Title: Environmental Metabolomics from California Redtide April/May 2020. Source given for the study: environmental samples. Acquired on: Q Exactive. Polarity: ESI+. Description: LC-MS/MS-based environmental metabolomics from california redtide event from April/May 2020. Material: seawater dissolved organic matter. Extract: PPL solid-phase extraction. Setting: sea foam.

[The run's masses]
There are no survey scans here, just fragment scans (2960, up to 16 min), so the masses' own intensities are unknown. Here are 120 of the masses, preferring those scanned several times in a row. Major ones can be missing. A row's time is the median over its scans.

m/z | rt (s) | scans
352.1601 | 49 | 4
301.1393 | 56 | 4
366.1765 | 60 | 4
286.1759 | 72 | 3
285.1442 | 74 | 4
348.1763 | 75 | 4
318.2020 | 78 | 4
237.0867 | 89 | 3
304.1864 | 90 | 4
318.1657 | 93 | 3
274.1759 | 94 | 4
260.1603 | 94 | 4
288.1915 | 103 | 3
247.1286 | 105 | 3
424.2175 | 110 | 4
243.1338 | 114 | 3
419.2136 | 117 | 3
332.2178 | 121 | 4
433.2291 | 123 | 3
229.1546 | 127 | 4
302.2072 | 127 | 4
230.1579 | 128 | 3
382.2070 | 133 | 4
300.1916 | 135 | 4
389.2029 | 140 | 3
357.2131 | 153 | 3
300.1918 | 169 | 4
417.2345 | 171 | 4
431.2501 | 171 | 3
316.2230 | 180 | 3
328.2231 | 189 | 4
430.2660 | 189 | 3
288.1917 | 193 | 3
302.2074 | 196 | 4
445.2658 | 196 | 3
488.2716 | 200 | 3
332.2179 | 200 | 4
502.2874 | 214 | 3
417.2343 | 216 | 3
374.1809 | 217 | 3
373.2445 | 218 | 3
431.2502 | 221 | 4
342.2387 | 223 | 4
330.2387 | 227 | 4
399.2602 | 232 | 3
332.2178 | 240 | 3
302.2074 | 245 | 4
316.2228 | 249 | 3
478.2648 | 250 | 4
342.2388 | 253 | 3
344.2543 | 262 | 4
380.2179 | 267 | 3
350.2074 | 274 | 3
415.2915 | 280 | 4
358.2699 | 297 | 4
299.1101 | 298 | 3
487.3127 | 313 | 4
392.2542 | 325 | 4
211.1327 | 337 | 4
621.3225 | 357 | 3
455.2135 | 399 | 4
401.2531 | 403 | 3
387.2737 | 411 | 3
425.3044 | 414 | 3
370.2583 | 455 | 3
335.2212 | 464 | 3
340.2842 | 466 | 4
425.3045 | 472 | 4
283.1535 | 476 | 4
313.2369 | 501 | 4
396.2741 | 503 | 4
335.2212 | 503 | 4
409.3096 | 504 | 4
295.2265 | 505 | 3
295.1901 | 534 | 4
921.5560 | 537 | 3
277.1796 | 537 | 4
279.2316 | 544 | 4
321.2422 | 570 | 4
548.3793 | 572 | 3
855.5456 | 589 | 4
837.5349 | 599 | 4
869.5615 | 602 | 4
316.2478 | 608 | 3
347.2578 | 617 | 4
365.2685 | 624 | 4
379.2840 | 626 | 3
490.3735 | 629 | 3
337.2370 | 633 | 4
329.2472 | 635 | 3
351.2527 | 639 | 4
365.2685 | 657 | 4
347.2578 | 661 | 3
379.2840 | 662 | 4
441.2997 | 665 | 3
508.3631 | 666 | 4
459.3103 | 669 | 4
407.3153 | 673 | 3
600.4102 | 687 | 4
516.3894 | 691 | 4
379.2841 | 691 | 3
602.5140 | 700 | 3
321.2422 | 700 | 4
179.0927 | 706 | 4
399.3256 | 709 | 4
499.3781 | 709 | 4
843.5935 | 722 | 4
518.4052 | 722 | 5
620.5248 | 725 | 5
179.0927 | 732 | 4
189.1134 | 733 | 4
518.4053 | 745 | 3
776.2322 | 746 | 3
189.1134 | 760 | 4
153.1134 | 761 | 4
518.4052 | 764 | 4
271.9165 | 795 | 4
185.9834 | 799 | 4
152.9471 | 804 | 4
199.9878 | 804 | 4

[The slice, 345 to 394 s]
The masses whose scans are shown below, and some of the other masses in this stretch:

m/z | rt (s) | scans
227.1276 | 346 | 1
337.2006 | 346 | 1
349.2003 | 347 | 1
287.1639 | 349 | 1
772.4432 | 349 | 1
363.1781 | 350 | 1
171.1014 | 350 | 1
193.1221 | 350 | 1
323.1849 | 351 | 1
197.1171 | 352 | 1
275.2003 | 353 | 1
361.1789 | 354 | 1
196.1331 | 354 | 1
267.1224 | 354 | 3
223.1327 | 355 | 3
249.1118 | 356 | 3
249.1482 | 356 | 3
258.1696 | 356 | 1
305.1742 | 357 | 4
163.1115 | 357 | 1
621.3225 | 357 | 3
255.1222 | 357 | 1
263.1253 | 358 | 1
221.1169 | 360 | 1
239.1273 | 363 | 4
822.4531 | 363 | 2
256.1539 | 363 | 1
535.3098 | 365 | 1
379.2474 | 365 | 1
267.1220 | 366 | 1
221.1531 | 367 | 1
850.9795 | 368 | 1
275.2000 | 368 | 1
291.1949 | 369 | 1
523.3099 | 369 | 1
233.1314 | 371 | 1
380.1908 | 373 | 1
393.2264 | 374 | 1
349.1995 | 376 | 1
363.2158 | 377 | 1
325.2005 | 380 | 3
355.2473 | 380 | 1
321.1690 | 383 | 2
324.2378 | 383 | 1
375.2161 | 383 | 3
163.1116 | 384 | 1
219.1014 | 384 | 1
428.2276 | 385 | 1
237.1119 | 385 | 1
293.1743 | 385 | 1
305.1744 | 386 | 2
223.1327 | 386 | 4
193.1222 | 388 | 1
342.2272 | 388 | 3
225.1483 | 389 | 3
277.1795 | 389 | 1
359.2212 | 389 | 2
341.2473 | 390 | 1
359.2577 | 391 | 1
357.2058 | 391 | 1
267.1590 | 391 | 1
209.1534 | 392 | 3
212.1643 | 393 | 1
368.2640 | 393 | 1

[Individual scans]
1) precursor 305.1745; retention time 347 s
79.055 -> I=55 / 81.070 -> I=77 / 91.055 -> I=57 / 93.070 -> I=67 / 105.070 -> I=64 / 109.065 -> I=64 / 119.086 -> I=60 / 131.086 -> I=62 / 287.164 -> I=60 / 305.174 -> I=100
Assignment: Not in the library, but it fragments like 4-Androsten-11beta-ol-3,17-dione (CC12CC(O)C3C(CCC4=CC(=O)CCC43C)C1CCC2=O) offset by +1.9793 = +O -CH2. Ion C18H25O4+, neutral C18H24O4. The formula is firmer than the structure.

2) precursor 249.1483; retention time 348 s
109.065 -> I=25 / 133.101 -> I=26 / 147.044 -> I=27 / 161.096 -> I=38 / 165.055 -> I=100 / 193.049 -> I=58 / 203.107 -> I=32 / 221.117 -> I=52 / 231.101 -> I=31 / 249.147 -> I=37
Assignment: Ion formula C15H21O3+; adduct and structure open. (p = 1.00)

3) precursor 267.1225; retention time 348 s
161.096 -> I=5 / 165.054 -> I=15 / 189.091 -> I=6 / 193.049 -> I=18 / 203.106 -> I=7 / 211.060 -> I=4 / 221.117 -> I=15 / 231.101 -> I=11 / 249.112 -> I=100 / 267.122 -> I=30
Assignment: Ion C14H19O5+, likely [M+H]+ of C14H18O5; structure open. (p = 0.90)

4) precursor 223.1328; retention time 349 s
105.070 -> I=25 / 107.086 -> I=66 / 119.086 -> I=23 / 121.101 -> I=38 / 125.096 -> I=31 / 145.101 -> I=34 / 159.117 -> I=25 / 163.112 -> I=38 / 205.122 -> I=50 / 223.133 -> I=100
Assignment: Ion formula C13H19O3+; adduct and structure open. (p = 1.00)

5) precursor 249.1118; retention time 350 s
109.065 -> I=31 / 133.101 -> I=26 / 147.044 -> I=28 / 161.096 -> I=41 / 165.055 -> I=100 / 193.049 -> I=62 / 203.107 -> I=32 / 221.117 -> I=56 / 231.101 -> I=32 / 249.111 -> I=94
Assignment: Comes out with scan 3, and together they fit one molecule, C14H18O5, as [M+H]+ there and [M+H-H2O]+ here. That would make the ion C14H17O4+.

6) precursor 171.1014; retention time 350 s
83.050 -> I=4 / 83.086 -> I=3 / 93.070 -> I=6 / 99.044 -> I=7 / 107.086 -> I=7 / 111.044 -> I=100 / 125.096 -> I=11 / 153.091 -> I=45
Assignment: Ion formula C9H15O3+; adduct and structure open. (p = 1.00)

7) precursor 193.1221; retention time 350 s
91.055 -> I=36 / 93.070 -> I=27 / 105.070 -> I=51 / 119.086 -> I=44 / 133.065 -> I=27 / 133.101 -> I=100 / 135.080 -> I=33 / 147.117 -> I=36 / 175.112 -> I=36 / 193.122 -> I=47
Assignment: Ion formula C12H17O2+; adduct and structure open. (p = 1.00)

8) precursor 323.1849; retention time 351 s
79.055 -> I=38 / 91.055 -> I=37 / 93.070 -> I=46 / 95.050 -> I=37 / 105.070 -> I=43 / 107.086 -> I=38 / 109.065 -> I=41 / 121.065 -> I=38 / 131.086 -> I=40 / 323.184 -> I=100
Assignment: Fragments: 109.065 C7H9O+, 105.070 C8H9+, 93.070 C7H9+. Ion formula C18H27O5+; adduct and structure open. (p = 1.00)

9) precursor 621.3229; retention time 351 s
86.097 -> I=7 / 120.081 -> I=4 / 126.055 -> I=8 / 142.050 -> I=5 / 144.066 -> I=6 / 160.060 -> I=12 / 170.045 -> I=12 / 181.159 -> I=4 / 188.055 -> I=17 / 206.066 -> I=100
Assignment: Fragments with one fitting formula: 144.066 C6H10NO3+, 142.050 C6H8NO3+, 126.055 C6H8NO2+, 86.097 C5H12N+.

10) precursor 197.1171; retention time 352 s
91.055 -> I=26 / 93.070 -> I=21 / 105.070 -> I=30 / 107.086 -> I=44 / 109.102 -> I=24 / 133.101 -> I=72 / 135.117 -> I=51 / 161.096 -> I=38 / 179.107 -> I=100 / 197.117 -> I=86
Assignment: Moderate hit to Loliolide, CC1(C)CC(O)CC2(C)OC(=O)C=C12; C11H16O3 as [M+H]+. The formula is firmer than the structure. Belongs to Organoheterocyclic compounds / Benzofurans.

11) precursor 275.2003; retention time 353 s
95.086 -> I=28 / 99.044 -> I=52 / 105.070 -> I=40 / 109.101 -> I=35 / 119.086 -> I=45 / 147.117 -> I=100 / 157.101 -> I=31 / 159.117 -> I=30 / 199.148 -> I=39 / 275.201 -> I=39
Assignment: Ion formula C18H27O2+; adduct and structure open. (p = 1.00) Likely class: Fatty Acyls.

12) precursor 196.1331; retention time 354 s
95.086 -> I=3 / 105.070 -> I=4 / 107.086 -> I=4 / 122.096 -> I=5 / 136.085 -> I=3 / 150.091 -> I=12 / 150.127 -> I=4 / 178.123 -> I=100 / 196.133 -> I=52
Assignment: Assigned ions: 178.123 C11H16NO+, 150.091 C9H12NO+, 122.096 C8H12N+, 107.086 C8H11+, 105.070 C8H9+. Ion formula C11H18NO2+; adduct and structure open. (p = 1.00)

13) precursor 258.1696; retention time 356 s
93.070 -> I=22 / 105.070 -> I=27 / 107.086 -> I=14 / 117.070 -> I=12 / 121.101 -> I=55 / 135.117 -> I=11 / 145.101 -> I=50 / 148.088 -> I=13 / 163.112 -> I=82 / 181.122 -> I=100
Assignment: Ion formula C13H24NO4+; adduct and structure open. (p = 1.00)

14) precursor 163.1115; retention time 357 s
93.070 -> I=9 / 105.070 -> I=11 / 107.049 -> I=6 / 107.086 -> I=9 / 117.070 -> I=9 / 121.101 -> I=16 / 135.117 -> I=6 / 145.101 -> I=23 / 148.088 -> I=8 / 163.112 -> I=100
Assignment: Ion formula C11H15O+; adduct and structure open. (p = 1.00)

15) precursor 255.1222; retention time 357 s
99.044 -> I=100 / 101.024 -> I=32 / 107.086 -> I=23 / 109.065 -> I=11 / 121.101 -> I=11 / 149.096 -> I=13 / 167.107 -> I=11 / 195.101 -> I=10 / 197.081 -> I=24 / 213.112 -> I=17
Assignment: Ion C13H19O5+, likely [M+H]+ of C13H18O5; structure open. (p = 0.85)

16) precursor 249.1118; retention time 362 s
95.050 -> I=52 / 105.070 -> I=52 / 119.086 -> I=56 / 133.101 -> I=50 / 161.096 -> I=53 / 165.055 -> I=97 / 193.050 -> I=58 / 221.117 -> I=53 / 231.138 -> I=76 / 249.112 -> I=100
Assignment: This mass peaks at the same time as that of scan 3, and together they fit one molecule, C14H18O5, as [M+H]+ there and [M+H-H2O]+ here. So this ion is probably C14H17O4+.

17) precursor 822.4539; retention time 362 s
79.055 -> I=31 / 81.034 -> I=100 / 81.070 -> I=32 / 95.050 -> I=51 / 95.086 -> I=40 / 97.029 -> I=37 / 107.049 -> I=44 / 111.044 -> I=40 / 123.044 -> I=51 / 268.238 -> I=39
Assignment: Fragments with one fitting formula: 123.044 C7H7O2+, 107.049 C7H7O+, 95.086 C7H11+, 95.050 C6H7O+, 81.034 C5H5O+.

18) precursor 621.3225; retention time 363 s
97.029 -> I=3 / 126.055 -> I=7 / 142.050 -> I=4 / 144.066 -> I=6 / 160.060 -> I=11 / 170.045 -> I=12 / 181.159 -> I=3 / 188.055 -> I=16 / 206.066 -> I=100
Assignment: Fragments with one fitting formula: 144.066 C6H10NO3+, 126.055 C6H8NO2+.

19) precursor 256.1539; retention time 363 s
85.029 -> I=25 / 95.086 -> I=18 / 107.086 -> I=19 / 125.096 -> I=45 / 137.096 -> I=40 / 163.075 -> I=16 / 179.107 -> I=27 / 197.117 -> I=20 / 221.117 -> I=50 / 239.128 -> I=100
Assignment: Ion C13H22NO4+, likely [M+NH4]+ of C13H18O4; structure open. (p = 0.99)

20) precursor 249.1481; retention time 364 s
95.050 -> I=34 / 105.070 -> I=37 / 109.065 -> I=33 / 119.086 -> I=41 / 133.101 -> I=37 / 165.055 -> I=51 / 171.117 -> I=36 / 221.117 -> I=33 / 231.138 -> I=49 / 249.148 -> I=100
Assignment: Ion formula C15H21O3+; adduct and structure open. (p = 1.00)

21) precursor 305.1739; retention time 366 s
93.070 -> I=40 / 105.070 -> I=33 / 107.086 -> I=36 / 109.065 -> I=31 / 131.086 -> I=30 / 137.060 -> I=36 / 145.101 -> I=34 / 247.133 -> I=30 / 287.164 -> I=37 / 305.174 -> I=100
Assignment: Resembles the [M+H-H2O]+ spectrum of 12,15-dihydroxy-7-methyl-8-oxabicyclo[11.3.0]hexadeca-2,10-dien-9-one (CC1CCCC=CC2CC(O)CC2C(O)C=CC(=O)O1, m/z 263.1642); the precursor differs by +C2H2O. Ion formula C18H25O4+. The link is tentative.

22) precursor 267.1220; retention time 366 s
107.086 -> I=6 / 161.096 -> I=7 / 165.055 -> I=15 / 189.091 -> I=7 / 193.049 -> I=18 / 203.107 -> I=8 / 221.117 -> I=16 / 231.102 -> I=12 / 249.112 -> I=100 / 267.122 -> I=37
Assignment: Ion C14H19O5+, likely [M+H]+ of C14H18O5; structure open. (p = 0.89)

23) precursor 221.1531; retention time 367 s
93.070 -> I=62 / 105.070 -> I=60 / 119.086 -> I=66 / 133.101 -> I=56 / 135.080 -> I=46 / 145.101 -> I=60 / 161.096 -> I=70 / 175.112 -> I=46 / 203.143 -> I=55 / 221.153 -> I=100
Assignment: Ion formula C14H21O2+; adduct and structure open. (p = 1.00)

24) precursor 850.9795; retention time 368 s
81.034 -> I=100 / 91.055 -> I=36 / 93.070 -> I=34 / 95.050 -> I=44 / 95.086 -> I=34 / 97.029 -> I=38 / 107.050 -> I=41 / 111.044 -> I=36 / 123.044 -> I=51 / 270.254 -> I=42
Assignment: Fragments with one fitting formula: 123.044 C7H7O2+, 107.050 C7H7O+, 97.029 C5H5O2+, 95.050 C6H7O+, 81.034 C5H5O+.

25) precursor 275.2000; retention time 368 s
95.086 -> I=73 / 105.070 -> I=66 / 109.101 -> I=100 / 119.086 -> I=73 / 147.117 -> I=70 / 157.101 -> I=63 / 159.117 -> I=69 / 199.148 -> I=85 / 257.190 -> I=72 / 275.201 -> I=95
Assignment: Ion formula C18H27O2+; adduct and structure open. (p = 1.00)

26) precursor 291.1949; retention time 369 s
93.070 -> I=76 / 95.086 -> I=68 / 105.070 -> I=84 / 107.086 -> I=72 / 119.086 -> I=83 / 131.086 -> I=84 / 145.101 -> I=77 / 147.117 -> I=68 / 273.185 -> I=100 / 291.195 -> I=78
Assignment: Fragment formulas: 273.185 C18H25O2+, 119.086 C9H11+, 105.070 C8H9+, 93.070 C7H9+. Ion formula C18H27O3+; adduct and structure open. (p = 0.99)

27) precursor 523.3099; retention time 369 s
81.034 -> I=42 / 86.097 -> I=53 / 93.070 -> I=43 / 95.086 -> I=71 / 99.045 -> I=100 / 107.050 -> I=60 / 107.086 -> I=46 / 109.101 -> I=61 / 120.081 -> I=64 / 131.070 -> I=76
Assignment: Ion formula probably C24H44N4NaO7+. This ion alone may not settle the call. (p = 0.65)

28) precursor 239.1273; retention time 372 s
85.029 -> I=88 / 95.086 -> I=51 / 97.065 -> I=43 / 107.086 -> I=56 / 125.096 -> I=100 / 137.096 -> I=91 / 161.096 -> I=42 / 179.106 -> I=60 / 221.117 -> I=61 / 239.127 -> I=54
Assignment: Ion C13H19O4+, likely [M+H]+ of C13H18O4; structure open. (p = 0.96)

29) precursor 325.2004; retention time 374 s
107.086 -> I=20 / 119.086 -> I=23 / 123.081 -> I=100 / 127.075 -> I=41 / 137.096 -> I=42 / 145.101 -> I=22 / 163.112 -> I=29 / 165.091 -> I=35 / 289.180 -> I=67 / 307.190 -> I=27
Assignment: Assigned product ions: 289.180 C18H25O3+, 137.096 C9H13O+. Ion formula C18H29O5+; adduct and structure open. (p = 1.00)

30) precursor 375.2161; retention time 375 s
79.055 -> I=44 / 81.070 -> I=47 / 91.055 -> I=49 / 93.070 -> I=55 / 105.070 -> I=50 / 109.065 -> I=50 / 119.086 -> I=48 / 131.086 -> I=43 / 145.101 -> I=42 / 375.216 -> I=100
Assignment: Fragments: 109.065 C7H9O+, 105.070 C8H9+, 93.070 C7H9+, 91.055 C7H7+. Ion formula C22H31O5+; adduct and structure open. (p = 1.00)

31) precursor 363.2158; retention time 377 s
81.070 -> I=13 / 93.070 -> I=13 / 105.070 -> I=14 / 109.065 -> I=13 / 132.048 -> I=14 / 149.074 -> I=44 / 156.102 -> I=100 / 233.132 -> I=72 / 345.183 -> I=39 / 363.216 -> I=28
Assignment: Ion formula probably C21H31O5+. (p = 0.86).
Chance of each structure for C21H30O5 [M+H]+:
- CC12CCC(=O)C=C1CCC1C2C(=O)CC2(C)C1CCC2(O)C(O)CO (0.08)
- Hydrocortisone, CC12CCC(=O)C=C1CCC1C2C(O)CC2(C)C1CCC2(O)C(=O)CO (0.07)
- other (0.85)

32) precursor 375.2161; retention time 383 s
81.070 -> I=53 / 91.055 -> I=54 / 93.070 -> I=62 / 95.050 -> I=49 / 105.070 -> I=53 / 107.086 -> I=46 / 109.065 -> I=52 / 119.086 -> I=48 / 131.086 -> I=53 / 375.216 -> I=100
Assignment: Assigned ions: 105.070 C8H9+, 93.070 C7H9+, 91.055 C7H7+, 81.070 C6H9+. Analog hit: Bufarenogin | CC12CCC(O)CC1CCC1C2C(=O)C(O)C2(C)C(c3ccc(=O)oc3)CCC12O | [M+H]+ | delta -42.0106 | -C2H2O. Ion C22H31O5+, neutral C22H30O5. The link is tentative.

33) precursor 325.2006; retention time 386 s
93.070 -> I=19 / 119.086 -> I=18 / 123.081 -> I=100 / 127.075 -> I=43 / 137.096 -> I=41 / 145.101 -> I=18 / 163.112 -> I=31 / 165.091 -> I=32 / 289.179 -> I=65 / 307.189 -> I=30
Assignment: Peaks explained: 289.179 C18H25O3+, 165.091 C10H13O2+, 137.096 C9H13O+, 127.075 C7H11O2+. Ion formula C18H29O5+; adduct and structure open. (p = 1.00)

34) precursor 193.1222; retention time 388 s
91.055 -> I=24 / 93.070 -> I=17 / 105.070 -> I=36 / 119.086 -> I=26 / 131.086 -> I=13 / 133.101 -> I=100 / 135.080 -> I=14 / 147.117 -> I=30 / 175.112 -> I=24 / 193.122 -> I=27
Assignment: Fragment formulas: 175.112 C12H15O+, 119.086 C9H11+, 105.070 C8H9+. [M+H-H2O]+ of C12H18O3; probably Jasmonic acid, CCC=CCC1C(=O)CCC1CC(=O)O or a near isomer. (p = 0.79).
Chance of each structure for C12H18O3 [M+H-H2O]+:
- Jasmonic acid, CCC=CCC1C(=O)CCC1CC(=O)O (0.34)
- other (0.66)

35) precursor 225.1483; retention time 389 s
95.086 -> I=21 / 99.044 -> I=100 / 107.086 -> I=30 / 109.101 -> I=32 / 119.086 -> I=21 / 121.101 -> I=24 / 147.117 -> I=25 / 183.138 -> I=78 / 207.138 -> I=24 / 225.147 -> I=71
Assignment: Fragments: 207.138 C13H19O2+, 183.138 C11H19O2+, 109.101 C8H13+, 107.086 C8H11+, 99.044 C5H7O2+, 95.086 C7H11+. Ion C13H21O3+, likely [M+H]+ of C13H20O3; structure open. (p = 0.82)

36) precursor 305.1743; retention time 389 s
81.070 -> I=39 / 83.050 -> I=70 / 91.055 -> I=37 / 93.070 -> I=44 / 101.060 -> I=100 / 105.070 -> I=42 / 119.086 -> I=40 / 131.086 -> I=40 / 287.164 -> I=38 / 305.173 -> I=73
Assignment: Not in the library, but it fragments like Prorenoate (CC12CCC(=O)C=C1C1CC1C1C2CCC2(C)C1CCC2(O)CCC(=O)O) offset by -68.0626 = -C5H8. Ion C18H25O4+, neutral C18H24O4. Treat the relationship as a lead only.

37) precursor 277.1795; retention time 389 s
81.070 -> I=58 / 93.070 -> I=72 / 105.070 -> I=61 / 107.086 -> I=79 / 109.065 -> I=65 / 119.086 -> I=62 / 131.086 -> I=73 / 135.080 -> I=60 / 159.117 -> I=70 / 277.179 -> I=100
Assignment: Peaks explained: 159.117 C12H15+, 107.086 C8H11+, 93.070 C7H9+. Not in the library, but it fragments like 8-[3-oxo-2-[(E)-pent-2-enyl]cyclopenten-1-yl]octanoic acid (CCC=CCC1=C(CCCCCCCC(=O)O)CCC1=O) offset by -16.0313 = -CH4. Formula C17H24O3, [M+H]+. The link is tentative.

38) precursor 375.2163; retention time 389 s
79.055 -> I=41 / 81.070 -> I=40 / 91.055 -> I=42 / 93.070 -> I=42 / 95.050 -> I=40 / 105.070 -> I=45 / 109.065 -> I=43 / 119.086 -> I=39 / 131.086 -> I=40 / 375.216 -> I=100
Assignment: Peaks explained: 109.065 C7H9O+, 105.070 C8H9+. Level 3: related to the [M+H]+ ion of Bufarenogin, CC12CCC(O)CC1CCC1C2C(=O)C(O)C2(C)C(c3ccc(=O)oc3)CCC12O, with -C2H2O (-42.0106 Da). Formula C22H30O5, [M+H]+. The link is tentative.

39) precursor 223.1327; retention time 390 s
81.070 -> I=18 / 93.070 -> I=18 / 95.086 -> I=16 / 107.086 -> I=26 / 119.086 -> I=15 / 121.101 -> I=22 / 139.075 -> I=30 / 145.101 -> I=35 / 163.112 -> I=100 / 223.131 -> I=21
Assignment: Ion formula C13H19O3+; adduct and structure open. (p = 1.00)

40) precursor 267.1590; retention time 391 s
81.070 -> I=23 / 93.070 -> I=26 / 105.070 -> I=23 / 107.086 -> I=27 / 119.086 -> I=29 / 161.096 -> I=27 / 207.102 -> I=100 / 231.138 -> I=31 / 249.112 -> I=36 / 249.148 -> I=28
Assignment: Ion formula C15H23O4+; adduct and structure open. (p = 1.00)

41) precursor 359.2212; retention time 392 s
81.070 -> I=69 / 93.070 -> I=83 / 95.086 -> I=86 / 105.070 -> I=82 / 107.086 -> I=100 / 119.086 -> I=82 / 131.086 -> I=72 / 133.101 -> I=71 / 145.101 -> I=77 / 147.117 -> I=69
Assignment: Ion formula C22H31O4+; adduct and structure open. (p = 0.99)

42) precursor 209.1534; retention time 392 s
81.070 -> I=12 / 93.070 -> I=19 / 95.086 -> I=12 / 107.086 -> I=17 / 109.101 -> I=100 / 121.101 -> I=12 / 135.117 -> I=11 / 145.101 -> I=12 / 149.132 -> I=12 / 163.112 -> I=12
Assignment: Peaks explained: 109.101 C8H13+, 93.070 C7H9+. Ion formula C13H21O2+; adduct and structure open. (p = 1.00)

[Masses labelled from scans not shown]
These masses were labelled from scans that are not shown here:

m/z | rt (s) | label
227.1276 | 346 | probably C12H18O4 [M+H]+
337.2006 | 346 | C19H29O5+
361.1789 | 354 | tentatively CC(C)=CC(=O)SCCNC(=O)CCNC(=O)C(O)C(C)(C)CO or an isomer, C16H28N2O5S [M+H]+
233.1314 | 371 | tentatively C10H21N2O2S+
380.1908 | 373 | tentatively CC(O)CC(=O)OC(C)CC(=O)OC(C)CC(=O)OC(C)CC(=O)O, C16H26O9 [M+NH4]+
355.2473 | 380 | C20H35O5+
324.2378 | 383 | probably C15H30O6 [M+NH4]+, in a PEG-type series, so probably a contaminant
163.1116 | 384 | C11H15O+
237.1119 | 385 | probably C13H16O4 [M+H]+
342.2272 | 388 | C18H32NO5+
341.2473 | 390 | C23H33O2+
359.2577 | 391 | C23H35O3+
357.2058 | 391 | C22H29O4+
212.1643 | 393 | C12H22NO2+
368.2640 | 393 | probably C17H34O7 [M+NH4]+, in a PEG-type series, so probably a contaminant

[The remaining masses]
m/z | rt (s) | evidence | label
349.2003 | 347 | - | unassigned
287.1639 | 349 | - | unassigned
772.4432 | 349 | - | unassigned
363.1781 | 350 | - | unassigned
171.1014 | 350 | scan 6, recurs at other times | C9H15O3+ (perhaps background, or a peak's tail)
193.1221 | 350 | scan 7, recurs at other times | C12H17O2+ (perhaps background, or a peak's tail)
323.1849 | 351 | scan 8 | C18H27O5+
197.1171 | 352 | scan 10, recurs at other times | tentatively Loliolide or an isomer, C11H16O3 [M+H]+ (perhaps background, or a peak's tail)
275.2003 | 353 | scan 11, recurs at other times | C18H27O2+ (perhaps background, or a peak's tail)
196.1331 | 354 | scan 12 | C11H18NO2+
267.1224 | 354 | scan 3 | probably C14H18O5 [M+H]+
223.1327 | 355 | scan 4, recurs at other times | C13H19O3+ (perhaps background, or a peak's tail)
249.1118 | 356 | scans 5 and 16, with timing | probably [M+H-H2O]+ of the molecule that gives 267.1224 (C14H18O5)
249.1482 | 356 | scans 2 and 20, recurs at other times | C15H21O3+ (perhaps background, or a peak's tail)
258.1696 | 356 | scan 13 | C13H24NO4+
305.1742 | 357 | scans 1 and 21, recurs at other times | C18H25O4+ (perhaps background, or a peak's tail)
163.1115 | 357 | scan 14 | C11H15O+
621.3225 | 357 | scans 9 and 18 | unassigned
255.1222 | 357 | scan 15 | probably C13H18O5 [M+H]+
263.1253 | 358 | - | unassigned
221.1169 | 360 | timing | probably [M+H-H2O]+ of the molecule that gives 256.1539 (C13H18O4)
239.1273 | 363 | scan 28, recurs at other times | probably C13H18O4 [M+H]+ (perhaps background, or a peak's tail)
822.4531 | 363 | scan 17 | unassigned
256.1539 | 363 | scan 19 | probably C13H18O4 [M+NH4]+
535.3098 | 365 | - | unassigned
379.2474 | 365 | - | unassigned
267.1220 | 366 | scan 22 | probably C14H18O5 [M+H]+
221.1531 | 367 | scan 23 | C14H21O2+
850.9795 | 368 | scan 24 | unassigned
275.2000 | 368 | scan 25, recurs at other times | C18H27O2+ (perhaps background, or a peak's tail)
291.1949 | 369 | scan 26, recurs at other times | C18H27O3+ (perhaps background, or a peak's tail)
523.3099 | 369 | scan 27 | tentatively C24H44N4NaO7+
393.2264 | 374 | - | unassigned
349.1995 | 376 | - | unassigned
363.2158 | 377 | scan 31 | tentatively C21H31O5+
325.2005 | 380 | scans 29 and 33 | C18H29O5+
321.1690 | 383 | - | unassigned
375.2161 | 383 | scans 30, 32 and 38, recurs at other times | probably C22H30O5 [M+H]+ (perhaps background, or a peak's tail)
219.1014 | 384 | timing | probably [M+H-H2O]+ of the molecule that gives 237.1119 (C13H16O4)
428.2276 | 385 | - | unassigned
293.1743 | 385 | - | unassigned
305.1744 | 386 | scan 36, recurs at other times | C18H25O4+ (perhaps background, or a peak's tail)
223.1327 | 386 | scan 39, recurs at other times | C13H19O3+ (perhaps background, or a peak's tail)
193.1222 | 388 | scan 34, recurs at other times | likely Jasmonic acid or an isomer, C12H18O3 [M+H-H2O]+ (perhaps background, or a peak's tail)
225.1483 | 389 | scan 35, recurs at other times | probably C13H20O3 [M+H]+ (perhaps background, or a peak's tail)
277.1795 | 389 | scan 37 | probably C17H24O3 [M+H]+
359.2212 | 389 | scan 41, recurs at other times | C22H31O4+ (perhaps background, or a peak's tail)
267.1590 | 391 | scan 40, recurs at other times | C15H23O4+ (perhaps background, or a peak's tail)
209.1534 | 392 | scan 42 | C13H21O2+

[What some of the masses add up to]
- At 354 s, 2 masses probably come from one molecule, C14H18O5: 267.1224 [M+H]+ and 249.1118 [M+H-H2O]+.
- At 363 s, 2 masses probably come from one molecule, C13H18O4: 256.1539 [M+NH4]+ and 221.1169 [M+H-H2O]+.
- At 385 s, 2 masses probably come from one molecule, C13H16O4: 237.1119 [M+H]+ and 219.1014 [M+H-H2O]+.